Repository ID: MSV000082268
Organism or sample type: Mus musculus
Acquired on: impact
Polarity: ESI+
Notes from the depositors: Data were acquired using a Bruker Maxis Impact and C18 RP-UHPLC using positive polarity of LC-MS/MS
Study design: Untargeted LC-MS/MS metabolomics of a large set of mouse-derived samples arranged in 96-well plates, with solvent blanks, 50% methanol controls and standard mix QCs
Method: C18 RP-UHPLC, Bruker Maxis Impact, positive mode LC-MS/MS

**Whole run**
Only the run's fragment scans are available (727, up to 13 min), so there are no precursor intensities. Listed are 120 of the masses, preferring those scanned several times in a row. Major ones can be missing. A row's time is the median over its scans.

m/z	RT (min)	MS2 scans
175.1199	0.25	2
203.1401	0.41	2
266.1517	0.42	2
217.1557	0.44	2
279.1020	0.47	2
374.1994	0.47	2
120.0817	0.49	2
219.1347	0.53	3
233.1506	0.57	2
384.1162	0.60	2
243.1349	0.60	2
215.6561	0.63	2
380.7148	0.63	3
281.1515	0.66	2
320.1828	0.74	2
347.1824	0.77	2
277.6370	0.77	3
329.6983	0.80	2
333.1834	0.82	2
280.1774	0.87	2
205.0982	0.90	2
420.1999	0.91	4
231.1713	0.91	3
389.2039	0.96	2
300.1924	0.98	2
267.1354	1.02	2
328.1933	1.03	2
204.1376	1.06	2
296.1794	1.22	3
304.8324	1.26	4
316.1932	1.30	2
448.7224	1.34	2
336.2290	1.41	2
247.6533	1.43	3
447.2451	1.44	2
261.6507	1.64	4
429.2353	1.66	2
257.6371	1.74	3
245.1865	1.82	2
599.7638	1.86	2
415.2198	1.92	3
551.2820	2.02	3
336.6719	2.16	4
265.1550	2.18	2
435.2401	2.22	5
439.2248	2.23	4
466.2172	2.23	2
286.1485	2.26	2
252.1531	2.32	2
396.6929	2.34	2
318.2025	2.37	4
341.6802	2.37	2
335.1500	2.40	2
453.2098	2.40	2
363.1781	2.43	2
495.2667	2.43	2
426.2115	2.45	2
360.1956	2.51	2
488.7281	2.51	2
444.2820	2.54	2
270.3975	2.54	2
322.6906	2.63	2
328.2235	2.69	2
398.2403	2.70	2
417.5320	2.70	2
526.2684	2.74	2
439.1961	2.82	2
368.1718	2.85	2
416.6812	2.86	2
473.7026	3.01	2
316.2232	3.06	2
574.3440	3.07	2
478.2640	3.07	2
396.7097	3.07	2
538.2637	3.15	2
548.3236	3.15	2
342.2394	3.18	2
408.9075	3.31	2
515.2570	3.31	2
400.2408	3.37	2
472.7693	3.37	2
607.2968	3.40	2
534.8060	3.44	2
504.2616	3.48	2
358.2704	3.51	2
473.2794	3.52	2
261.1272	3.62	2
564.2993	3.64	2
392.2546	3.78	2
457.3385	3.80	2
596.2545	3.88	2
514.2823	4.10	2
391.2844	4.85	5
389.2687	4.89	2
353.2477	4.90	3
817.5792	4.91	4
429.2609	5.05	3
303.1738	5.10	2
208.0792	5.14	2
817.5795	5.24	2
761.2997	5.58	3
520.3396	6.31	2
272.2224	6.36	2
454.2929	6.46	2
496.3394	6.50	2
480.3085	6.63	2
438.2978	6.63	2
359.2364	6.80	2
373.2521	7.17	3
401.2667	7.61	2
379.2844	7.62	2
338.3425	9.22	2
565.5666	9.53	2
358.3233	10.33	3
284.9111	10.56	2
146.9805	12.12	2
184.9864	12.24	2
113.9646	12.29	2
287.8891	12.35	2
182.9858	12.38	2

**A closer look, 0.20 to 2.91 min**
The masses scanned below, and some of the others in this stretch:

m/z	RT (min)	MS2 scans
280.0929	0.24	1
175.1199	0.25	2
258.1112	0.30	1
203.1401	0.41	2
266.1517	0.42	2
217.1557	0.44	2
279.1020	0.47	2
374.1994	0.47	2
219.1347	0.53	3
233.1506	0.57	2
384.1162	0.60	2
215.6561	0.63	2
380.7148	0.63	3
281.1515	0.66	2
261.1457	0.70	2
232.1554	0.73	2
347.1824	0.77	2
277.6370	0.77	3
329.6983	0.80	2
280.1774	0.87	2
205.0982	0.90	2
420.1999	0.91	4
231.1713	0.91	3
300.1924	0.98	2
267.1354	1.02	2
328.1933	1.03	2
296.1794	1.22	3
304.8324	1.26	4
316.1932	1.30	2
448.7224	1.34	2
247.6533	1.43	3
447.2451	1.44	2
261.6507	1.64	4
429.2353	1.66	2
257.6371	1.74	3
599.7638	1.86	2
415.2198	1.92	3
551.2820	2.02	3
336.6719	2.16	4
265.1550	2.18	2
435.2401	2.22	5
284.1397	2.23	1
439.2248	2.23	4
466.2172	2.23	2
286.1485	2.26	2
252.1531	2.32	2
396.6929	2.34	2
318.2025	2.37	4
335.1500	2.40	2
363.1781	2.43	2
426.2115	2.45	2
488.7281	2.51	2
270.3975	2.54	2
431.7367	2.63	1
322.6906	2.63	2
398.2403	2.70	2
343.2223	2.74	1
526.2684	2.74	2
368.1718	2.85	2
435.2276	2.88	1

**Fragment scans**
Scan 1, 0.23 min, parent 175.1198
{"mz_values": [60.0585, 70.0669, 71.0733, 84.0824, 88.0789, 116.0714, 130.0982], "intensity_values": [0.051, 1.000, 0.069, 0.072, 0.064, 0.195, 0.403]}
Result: [M+H]+ of C6H14N4O2, probably Arginine, NC(N)=NCCCC(N)C(=O)O. Much of the strong signal is not assigned to this ion.

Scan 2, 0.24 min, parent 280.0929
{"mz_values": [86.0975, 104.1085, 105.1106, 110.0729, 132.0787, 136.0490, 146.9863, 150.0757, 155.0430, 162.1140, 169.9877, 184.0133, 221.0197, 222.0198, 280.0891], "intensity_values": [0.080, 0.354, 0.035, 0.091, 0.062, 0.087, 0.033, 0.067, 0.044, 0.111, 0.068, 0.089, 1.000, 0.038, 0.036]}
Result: [M+Na]+ of C8H20NO6P: Glycero-3-phosphocholine, C[N+](C)(C)CCOP(=O)([O-])OCC(O)CO. Estimated probability 0.92. Likely class: Glycerophospholipids.
Annotated peaks:
- 86.0975 = C5H12N+
- 162.1140 = C7H16NO3+
- 221.0197 = C5H11NaO6P+
Candidates for C8H20NO6P [M+Na]+, with the chance of each:
- Glycero-3-phosphocholine, C[N+](C)(C)CCOP(=O)([O-])OCC(O)CO, p=92%
- other, p=8%

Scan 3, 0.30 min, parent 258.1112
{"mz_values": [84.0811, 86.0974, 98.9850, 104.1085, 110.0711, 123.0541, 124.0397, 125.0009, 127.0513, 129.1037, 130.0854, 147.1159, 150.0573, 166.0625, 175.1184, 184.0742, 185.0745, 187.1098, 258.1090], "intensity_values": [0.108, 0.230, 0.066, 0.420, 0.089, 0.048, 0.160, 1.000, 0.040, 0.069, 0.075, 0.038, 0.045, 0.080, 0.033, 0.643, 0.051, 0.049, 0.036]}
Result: Comes out with scan 2, and the two masses fit one molecule, C8H20NO6P, as [M+Na]+ there and [M+H]+ here. So this ion is probably C8H21NO6P+.
Annotated peaks:
- 84.0811 = C5H10N+
- 86.0974 = C5H12N+
- 98.9850 = H4O4P+
- 124.0397 = C6H6NO2+
- 125.0009 = C2H6O4P+
- 166.0625 = C5H13NO3P+
- 184.0742 = C5H15NO4P+
- 258.1090 = precursor

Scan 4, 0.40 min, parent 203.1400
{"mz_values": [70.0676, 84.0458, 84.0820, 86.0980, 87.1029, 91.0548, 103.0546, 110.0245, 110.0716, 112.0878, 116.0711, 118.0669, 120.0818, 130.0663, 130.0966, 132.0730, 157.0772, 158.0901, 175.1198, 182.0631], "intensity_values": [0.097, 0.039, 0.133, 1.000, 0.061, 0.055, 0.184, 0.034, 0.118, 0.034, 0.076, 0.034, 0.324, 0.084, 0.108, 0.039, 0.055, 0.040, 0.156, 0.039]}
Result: Ion C9H19N2O3+, likely [M+H]+ of C9H18N2O3; structure open. Much of the strong signal is not assigned to this ion.

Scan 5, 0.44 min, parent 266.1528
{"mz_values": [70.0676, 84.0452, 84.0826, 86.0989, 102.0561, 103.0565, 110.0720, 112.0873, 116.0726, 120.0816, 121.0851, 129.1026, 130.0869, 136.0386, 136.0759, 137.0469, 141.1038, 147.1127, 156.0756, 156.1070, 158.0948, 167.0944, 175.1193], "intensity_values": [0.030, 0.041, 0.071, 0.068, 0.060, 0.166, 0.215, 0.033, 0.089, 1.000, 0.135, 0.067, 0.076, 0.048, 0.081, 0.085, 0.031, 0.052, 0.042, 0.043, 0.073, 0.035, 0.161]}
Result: Fragments with one fitting formula: 147.1127 C6H15N2O2+, 102.0561 C4H8NO2+. Tentative formulas, best first: C18H20NO+, score 0.43.

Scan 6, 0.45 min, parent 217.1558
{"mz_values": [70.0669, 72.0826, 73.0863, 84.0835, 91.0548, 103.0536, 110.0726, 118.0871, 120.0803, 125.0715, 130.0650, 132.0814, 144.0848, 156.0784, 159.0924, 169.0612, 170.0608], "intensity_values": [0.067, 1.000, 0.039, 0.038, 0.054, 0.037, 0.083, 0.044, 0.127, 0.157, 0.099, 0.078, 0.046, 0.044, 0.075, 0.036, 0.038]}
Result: Ion formula C10H21N2O3+; adduct and structure open. A better scan would help confirm this. Much of the strong signal is not assigned to this ion.

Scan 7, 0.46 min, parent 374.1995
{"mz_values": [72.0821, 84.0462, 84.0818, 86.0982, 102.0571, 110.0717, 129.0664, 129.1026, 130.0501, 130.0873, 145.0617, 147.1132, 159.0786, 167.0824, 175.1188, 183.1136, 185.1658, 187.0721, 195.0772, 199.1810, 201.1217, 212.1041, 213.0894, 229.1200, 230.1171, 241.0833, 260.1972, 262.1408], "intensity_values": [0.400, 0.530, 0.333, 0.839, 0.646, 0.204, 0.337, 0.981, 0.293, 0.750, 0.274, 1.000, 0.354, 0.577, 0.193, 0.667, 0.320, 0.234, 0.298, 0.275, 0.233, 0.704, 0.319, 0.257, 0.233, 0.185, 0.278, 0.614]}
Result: Fragments with one fitting formula: 147.1132 C6H15N2O2+, 130.0873 C6H12NO2+, 130.0501 C5H8NO3+, 84.0818 C5H10N+. Possible markers: 84.0818 (lysine or pipecolate immonium).

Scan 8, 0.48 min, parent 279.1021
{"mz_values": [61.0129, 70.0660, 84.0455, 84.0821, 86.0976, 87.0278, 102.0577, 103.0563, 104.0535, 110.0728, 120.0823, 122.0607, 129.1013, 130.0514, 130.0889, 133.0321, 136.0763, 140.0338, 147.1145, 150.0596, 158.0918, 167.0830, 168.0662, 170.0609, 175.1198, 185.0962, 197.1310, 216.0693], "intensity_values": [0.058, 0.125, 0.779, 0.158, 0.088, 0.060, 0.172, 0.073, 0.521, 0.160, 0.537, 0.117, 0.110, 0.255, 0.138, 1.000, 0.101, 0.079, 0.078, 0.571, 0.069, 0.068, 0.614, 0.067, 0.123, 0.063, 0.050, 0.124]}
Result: [M+H]+ of C10H18N2O5S, probably gamma-Glutamylmethionine, CSCCC(NC(=O)CCC(N)C(=O)O)C(=O)O. Estimated probability 0.77. Likely class: Carboxylic acids and derivatives.
Annotated peaks:
- 70.0660 = C4H8N+
- 84.0455 = C4H6NO+
- 86.0976 = C5H12N+
- 104.0535 = C4H10NS+
- 122.0607 = C7H8NO+
- 133.0321 = C5H9O2S+
- 140.0338 = C6H6NO3+
- 150.0596 = C5H12NO2S+
- 167.0830 = C8H11N2O2+
- 168.0662 = C8H10NO3+
- 216.0693 = C9H14NO3S+
Candidates for C10H18N2O5S [M+H]+, with the chance of each:
- gamma-Glutamylmethionine, CSCCC(NC(=O)CCC(N)C(=O)O)C(=O)O, p=77%
- other, p=23%

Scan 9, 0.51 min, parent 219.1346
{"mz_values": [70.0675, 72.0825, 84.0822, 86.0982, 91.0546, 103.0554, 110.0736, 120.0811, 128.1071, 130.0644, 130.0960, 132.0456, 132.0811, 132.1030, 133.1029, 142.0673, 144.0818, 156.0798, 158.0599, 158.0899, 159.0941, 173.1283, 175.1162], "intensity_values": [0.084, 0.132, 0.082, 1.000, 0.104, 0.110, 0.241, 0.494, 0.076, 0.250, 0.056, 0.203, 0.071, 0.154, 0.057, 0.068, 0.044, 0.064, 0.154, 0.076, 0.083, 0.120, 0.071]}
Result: Ion C9H19N2O4+, likely [M+H]+ of C9H18N2O4; structure open. Much of the strong signal is not assigned to this ion.

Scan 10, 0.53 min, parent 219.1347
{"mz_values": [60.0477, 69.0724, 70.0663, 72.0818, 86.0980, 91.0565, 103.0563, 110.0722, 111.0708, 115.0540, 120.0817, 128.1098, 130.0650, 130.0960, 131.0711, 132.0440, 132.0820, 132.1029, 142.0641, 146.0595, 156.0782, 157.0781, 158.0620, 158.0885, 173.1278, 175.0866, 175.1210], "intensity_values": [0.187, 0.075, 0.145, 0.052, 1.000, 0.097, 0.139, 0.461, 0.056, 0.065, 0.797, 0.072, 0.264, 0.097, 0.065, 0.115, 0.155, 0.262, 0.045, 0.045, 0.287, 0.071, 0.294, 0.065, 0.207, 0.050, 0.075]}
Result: Ion C9H19N2O4+, likely [M+H]+ of C9H18N2O4; structure open. Estimated probability 0.97.
Annotated peaks:
- 70.0663 = C4H8N+
- 72.0818 = C4H10N+
- 130.0650 = C9H8N+
- 132.1029 = C6H14NO2+
Candidates for C9H18N2O4 [M+H]+, with the chance of each:
- Serylleucine, CC(C)CC(NC(=O)C(N)CO)C(=O)O, p=19%
- Ser-Ile, CCC(C)C(NC(=O)C(N)CO)C(=O)O, p=6%
- Leu-Ser, CC(C)CC(N)C(=O)NC(CO)C(=O)O, p=3%
- other, p=72%

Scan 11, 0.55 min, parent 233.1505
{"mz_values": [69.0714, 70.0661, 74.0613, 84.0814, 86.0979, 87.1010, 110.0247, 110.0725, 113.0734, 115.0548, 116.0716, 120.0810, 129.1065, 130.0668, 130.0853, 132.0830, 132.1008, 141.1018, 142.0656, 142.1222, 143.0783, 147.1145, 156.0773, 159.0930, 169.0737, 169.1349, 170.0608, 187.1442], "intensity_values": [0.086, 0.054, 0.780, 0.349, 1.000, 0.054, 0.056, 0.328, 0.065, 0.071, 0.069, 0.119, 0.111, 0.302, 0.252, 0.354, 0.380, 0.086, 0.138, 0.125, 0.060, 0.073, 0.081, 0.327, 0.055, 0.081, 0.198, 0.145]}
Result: Ion formula probably C10H21N2O4+. A better scan would help confirm this.

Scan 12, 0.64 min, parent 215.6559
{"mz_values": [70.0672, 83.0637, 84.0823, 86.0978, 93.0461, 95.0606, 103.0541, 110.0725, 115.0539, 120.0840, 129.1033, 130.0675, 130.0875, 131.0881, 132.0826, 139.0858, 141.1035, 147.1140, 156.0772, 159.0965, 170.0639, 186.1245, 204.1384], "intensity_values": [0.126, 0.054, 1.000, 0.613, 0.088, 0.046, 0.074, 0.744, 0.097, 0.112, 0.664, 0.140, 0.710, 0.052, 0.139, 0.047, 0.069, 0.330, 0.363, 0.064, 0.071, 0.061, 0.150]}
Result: Unassigned.

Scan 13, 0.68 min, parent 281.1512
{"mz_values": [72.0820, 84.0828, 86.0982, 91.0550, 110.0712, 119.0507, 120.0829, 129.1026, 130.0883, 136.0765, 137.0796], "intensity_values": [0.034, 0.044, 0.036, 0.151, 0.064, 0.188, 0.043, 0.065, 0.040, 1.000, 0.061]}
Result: Ion C14H21N2O4+, likely [M+H]+ of C14H20N2O4; structure open. A better scan would help confirm this. Estimated probability 0.90.
Annotated peaks:
- 91.0550 = C7H7+

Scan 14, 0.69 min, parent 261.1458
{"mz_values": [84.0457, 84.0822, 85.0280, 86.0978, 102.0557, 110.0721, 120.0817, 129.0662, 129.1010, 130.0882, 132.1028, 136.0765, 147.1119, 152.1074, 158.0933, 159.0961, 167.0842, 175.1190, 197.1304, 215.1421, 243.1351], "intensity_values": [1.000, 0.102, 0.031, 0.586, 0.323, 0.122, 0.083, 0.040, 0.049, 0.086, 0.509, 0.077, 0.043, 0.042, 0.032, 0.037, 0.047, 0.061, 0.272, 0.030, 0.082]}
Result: Ion formula probably C11H21N2O5+. A better scan would help confirm this.

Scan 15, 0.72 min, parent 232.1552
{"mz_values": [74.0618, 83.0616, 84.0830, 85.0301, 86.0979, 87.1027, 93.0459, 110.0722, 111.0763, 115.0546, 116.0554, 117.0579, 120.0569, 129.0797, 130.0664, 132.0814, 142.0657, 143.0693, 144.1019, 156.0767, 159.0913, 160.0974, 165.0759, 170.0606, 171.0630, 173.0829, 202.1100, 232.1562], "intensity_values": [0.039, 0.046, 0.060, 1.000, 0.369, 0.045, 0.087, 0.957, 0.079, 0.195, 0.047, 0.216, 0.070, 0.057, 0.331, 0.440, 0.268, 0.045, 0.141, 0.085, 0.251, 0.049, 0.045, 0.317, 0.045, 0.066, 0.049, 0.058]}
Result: CAR 4:0, C11H21NO4, [M+H]+; acylcarnitine by its class-specific fragments. Branching and the place of the chain on the backbone are not determined.
Annotated peaks:
- 115.0546 = C9H7+
- 117.0579 = C8H7N+•
- 130.0664 = C9H8N+
- 132.0814 = C9H10N+
- 144.1019 = C7H14NO2+
- 232.1562 = precursor

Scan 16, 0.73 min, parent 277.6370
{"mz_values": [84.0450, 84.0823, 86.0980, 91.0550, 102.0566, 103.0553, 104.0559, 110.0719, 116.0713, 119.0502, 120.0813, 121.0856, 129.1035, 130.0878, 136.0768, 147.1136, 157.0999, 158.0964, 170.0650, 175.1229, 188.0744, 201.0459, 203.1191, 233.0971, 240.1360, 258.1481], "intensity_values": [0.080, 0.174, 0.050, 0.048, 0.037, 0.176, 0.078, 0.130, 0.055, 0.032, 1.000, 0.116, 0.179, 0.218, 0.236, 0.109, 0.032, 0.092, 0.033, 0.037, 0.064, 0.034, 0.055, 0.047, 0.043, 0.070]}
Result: Unknown.

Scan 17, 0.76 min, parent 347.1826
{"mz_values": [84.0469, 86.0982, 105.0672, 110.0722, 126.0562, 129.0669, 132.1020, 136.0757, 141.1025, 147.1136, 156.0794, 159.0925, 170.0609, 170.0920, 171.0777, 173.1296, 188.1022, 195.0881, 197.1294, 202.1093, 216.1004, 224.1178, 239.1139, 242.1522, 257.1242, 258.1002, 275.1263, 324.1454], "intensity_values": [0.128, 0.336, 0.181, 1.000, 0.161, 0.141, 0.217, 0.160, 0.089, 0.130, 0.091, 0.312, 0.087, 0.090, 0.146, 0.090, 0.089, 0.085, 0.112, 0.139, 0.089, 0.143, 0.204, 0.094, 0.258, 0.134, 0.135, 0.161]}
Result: Fragments with one fitting formula: 126.0562 C6H8NO2+.

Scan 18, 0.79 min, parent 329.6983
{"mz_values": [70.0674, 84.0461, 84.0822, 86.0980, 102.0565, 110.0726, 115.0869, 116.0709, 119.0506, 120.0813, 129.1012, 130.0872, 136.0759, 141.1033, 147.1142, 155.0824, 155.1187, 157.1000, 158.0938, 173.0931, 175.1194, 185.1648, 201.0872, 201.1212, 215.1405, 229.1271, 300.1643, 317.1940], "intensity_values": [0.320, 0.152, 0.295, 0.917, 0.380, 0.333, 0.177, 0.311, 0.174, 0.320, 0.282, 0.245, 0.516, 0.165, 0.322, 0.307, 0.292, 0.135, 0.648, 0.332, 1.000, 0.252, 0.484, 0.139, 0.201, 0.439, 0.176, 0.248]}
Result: Fragments with one fitting formula: 116.0709 C5H10NO2+, 115.0869 C5H11N2O+.

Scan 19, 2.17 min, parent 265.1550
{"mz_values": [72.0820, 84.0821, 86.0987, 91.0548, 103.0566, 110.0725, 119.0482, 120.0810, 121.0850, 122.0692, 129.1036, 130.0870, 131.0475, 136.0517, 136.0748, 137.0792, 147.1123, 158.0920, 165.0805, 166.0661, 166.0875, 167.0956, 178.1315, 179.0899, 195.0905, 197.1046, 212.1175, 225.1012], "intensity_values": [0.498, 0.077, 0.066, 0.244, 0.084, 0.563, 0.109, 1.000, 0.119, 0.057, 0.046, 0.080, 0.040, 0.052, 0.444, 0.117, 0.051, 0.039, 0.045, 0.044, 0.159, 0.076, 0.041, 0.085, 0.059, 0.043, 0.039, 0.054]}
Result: Ion C14H21N2O3+, likely [M+H]+ of C14H20N2O3; structure open. Estimated probability 0.93.
Annotated peaks:
- 72.0820 = C4H10N+
- 91.0548 = C7H7+
- 130.0870 = C6H12NO2+
- 147.1123 = C6H15N2O2+
- 166.0661 = C12H8N+
- 166.0875 = C9H12NO2+

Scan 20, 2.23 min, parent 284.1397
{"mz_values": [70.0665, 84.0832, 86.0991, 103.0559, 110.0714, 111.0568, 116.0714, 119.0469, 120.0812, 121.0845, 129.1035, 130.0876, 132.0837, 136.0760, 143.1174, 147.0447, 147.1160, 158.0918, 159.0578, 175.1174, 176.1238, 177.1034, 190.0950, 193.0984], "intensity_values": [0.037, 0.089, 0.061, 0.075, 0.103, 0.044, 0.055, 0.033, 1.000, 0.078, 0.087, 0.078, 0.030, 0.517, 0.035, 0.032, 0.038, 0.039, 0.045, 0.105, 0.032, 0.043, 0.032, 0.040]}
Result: Ion C16H18N3O2+, likely [M+H]+ of C16H17N3O2; structure open. Estimated probability 0.99.
Annotated peaks:
- 110.0714 = C5H8N3+
- 116.0714 = C5H10NO2+
- 130.0876 = C6H12NO2+
- 177.1034 = C10H13N2O+
- 193.0984 = C10H13N2O2+

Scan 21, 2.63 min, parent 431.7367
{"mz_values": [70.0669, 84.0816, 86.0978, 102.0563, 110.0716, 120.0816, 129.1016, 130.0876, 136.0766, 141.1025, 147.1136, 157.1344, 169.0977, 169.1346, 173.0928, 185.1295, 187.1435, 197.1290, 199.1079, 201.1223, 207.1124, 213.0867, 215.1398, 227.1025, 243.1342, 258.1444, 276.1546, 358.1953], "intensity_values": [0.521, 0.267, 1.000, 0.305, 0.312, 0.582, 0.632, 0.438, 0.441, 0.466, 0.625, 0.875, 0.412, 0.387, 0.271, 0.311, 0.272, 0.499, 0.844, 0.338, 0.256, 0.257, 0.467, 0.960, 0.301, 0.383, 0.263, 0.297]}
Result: Fragments with one fitting formula: 169.1346 C9H17N2O+, 157.1344 C8H17N2O+, 130.0876 C6H12NO2+, 102.0563 C4H8NO2+, 84.0816 C5H10N+. Possible markers: 84.0816 (lysine or pipecolate immonium).

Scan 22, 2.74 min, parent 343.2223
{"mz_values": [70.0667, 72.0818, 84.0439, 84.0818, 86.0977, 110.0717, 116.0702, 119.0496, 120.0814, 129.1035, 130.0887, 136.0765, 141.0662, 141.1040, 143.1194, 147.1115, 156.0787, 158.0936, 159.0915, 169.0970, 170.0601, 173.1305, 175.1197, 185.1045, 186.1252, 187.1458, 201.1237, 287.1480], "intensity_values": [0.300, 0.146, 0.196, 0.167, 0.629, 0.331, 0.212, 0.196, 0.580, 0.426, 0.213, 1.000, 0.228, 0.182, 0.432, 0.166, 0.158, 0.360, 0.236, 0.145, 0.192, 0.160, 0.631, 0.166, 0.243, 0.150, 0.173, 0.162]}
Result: Fragments with one fitting formula: 141.0662 C6H9N2O2+, 116.0702 C5H10NO2+, 86.0977 C5H12N+, 84.0818 C5H10N+, 84.0439 C4H6NO+, 72.0818 C4H10N+. Possible markers: 86.0977 (leucine or isoleucine immonium), 84.0818 (lysine or pipecolate immonium), 84.0439 (glutamate or glutamine fragment).

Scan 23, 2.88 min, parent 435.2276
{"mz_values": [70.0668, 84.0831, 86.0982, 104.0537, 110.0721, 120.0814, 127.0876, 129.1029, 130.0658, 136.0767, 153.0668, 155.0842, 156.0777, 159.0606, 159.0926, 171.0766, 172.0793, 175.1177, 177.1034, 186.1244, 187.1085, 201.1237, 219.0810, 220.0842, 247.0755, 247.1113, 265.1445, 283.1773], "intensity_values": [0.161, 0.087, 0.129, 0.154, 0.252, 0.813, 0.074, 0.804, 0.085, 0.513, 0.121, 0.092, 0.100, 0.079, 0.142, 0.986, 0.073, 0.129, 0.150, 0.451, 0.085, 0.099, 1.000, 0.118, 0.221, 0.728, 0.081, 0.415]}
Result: Tentative formulas, best first: C26H31N2O4+, score 0.51. The first would be C26H30N2O4 as [M+H]+. If C26H31N2O4+: fragment formulas: 265.1445 C15H21O4+, 247.1113 C18H15O+, 247.0755 C17H11O2+, 219.0810 C16H11O+, 201.1237 C9H17N2O3+, 187.1085 C8H15N2O3+, 177.1034 C10H13N2O+, 171.0766 C7H11N2O3+, 159.0926 C10H11N2+, 153.0668 C7H9N2O2+, 130.0658 C9H8N+, 127.0876 C6H11N2O+.

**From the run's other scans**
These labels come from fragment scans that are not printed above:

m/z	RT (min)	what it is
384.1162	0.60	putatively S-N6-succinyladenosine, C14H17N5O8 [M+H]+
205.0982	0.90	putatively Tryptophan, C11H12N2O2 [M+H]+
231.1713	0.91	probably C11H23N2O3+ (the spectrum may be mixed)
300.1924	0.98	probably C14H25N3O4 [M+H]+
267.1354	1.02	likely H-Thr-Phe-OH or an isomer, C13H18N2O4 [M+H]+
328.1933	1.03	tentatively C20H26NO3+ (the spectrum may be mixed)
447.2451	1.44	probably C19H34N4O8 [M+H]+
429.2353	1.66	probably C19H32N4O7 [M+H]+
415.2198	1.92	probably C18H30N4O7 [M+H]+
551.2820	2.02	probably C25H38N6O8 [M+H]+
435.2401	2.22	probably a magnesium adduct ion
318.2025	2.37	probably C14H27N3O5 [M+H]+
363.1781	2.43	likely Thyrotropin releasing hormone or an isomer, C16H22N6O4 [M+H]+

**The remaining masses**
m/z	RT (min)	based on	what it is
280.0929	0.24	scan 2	Glycero-3-phosphocholine, C8H20NO6P [M+Na]+
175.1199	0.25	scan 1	likely Arginine, C6H14N4O2 [M+H]+ (the spectrum may be mixed)
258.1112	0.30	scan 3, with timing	probably [M+H]+ of the molecule that gives 280.0929 (Glycero-3-phosphocholine)
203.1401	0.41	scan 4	probably C9H18N2O3 [M+H]+ (the spectrum may be mixed)
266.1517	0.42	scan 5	unknown
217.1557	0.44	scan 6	probably C10H21N2O3+ (the spectrum may be mixed)
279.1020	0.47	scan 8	likely gamma-Glutamylmethionine, C10H18N2O5S [M+H]+
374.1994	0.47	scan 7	unknown
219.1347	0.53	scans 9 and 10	probably C9H18N2O4 [M+H]+ (the spectrum may be mixed)
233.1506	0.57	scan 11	tentatively C10H21N2O4+
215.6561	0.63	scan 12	unknown
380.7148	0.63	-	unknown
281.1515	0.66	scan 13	probably C14H20N2O4 [M+H]+
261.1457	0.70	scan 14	tentatively C11H21N2O5+
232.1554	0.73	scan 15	CAR 4:0, C11H21NO4 [M+H]+
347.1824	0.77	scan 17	unknown
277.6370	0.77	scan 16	unknown
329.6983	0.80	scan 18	unknown
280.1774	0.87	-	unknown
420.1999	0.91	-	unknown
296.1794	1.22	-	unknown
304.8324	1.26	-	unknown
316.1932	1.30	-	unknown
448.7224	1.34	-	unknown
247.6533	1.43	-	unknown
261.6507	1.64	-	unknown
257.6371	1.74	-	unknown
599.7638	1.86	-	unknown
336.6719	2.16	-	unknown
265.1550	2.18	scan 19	probably C14H20N2O3 [M+H]+
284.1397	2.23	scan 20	probably C16H17N3O2 [M+H]+
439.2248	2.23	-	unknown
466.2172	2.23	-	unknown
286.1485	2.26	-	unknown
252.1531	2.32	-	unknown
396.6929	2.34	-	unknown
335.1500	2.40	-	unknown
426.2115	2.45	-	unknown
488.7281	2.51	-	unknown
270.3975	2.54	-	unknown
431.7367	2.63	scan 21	unknown
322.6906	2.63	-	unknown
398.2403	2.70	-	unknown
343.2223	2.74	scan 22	unknown
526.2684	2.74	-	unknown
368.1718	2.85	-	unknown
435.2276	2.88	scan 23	unknown

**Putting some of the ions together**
- At 0.24 min, 2 masses probably come from one molecule, Glycero-3-phosphocholine (C8H20NO6P): 280.0929 [M+Na]+ and 258.1112 [M+H]+.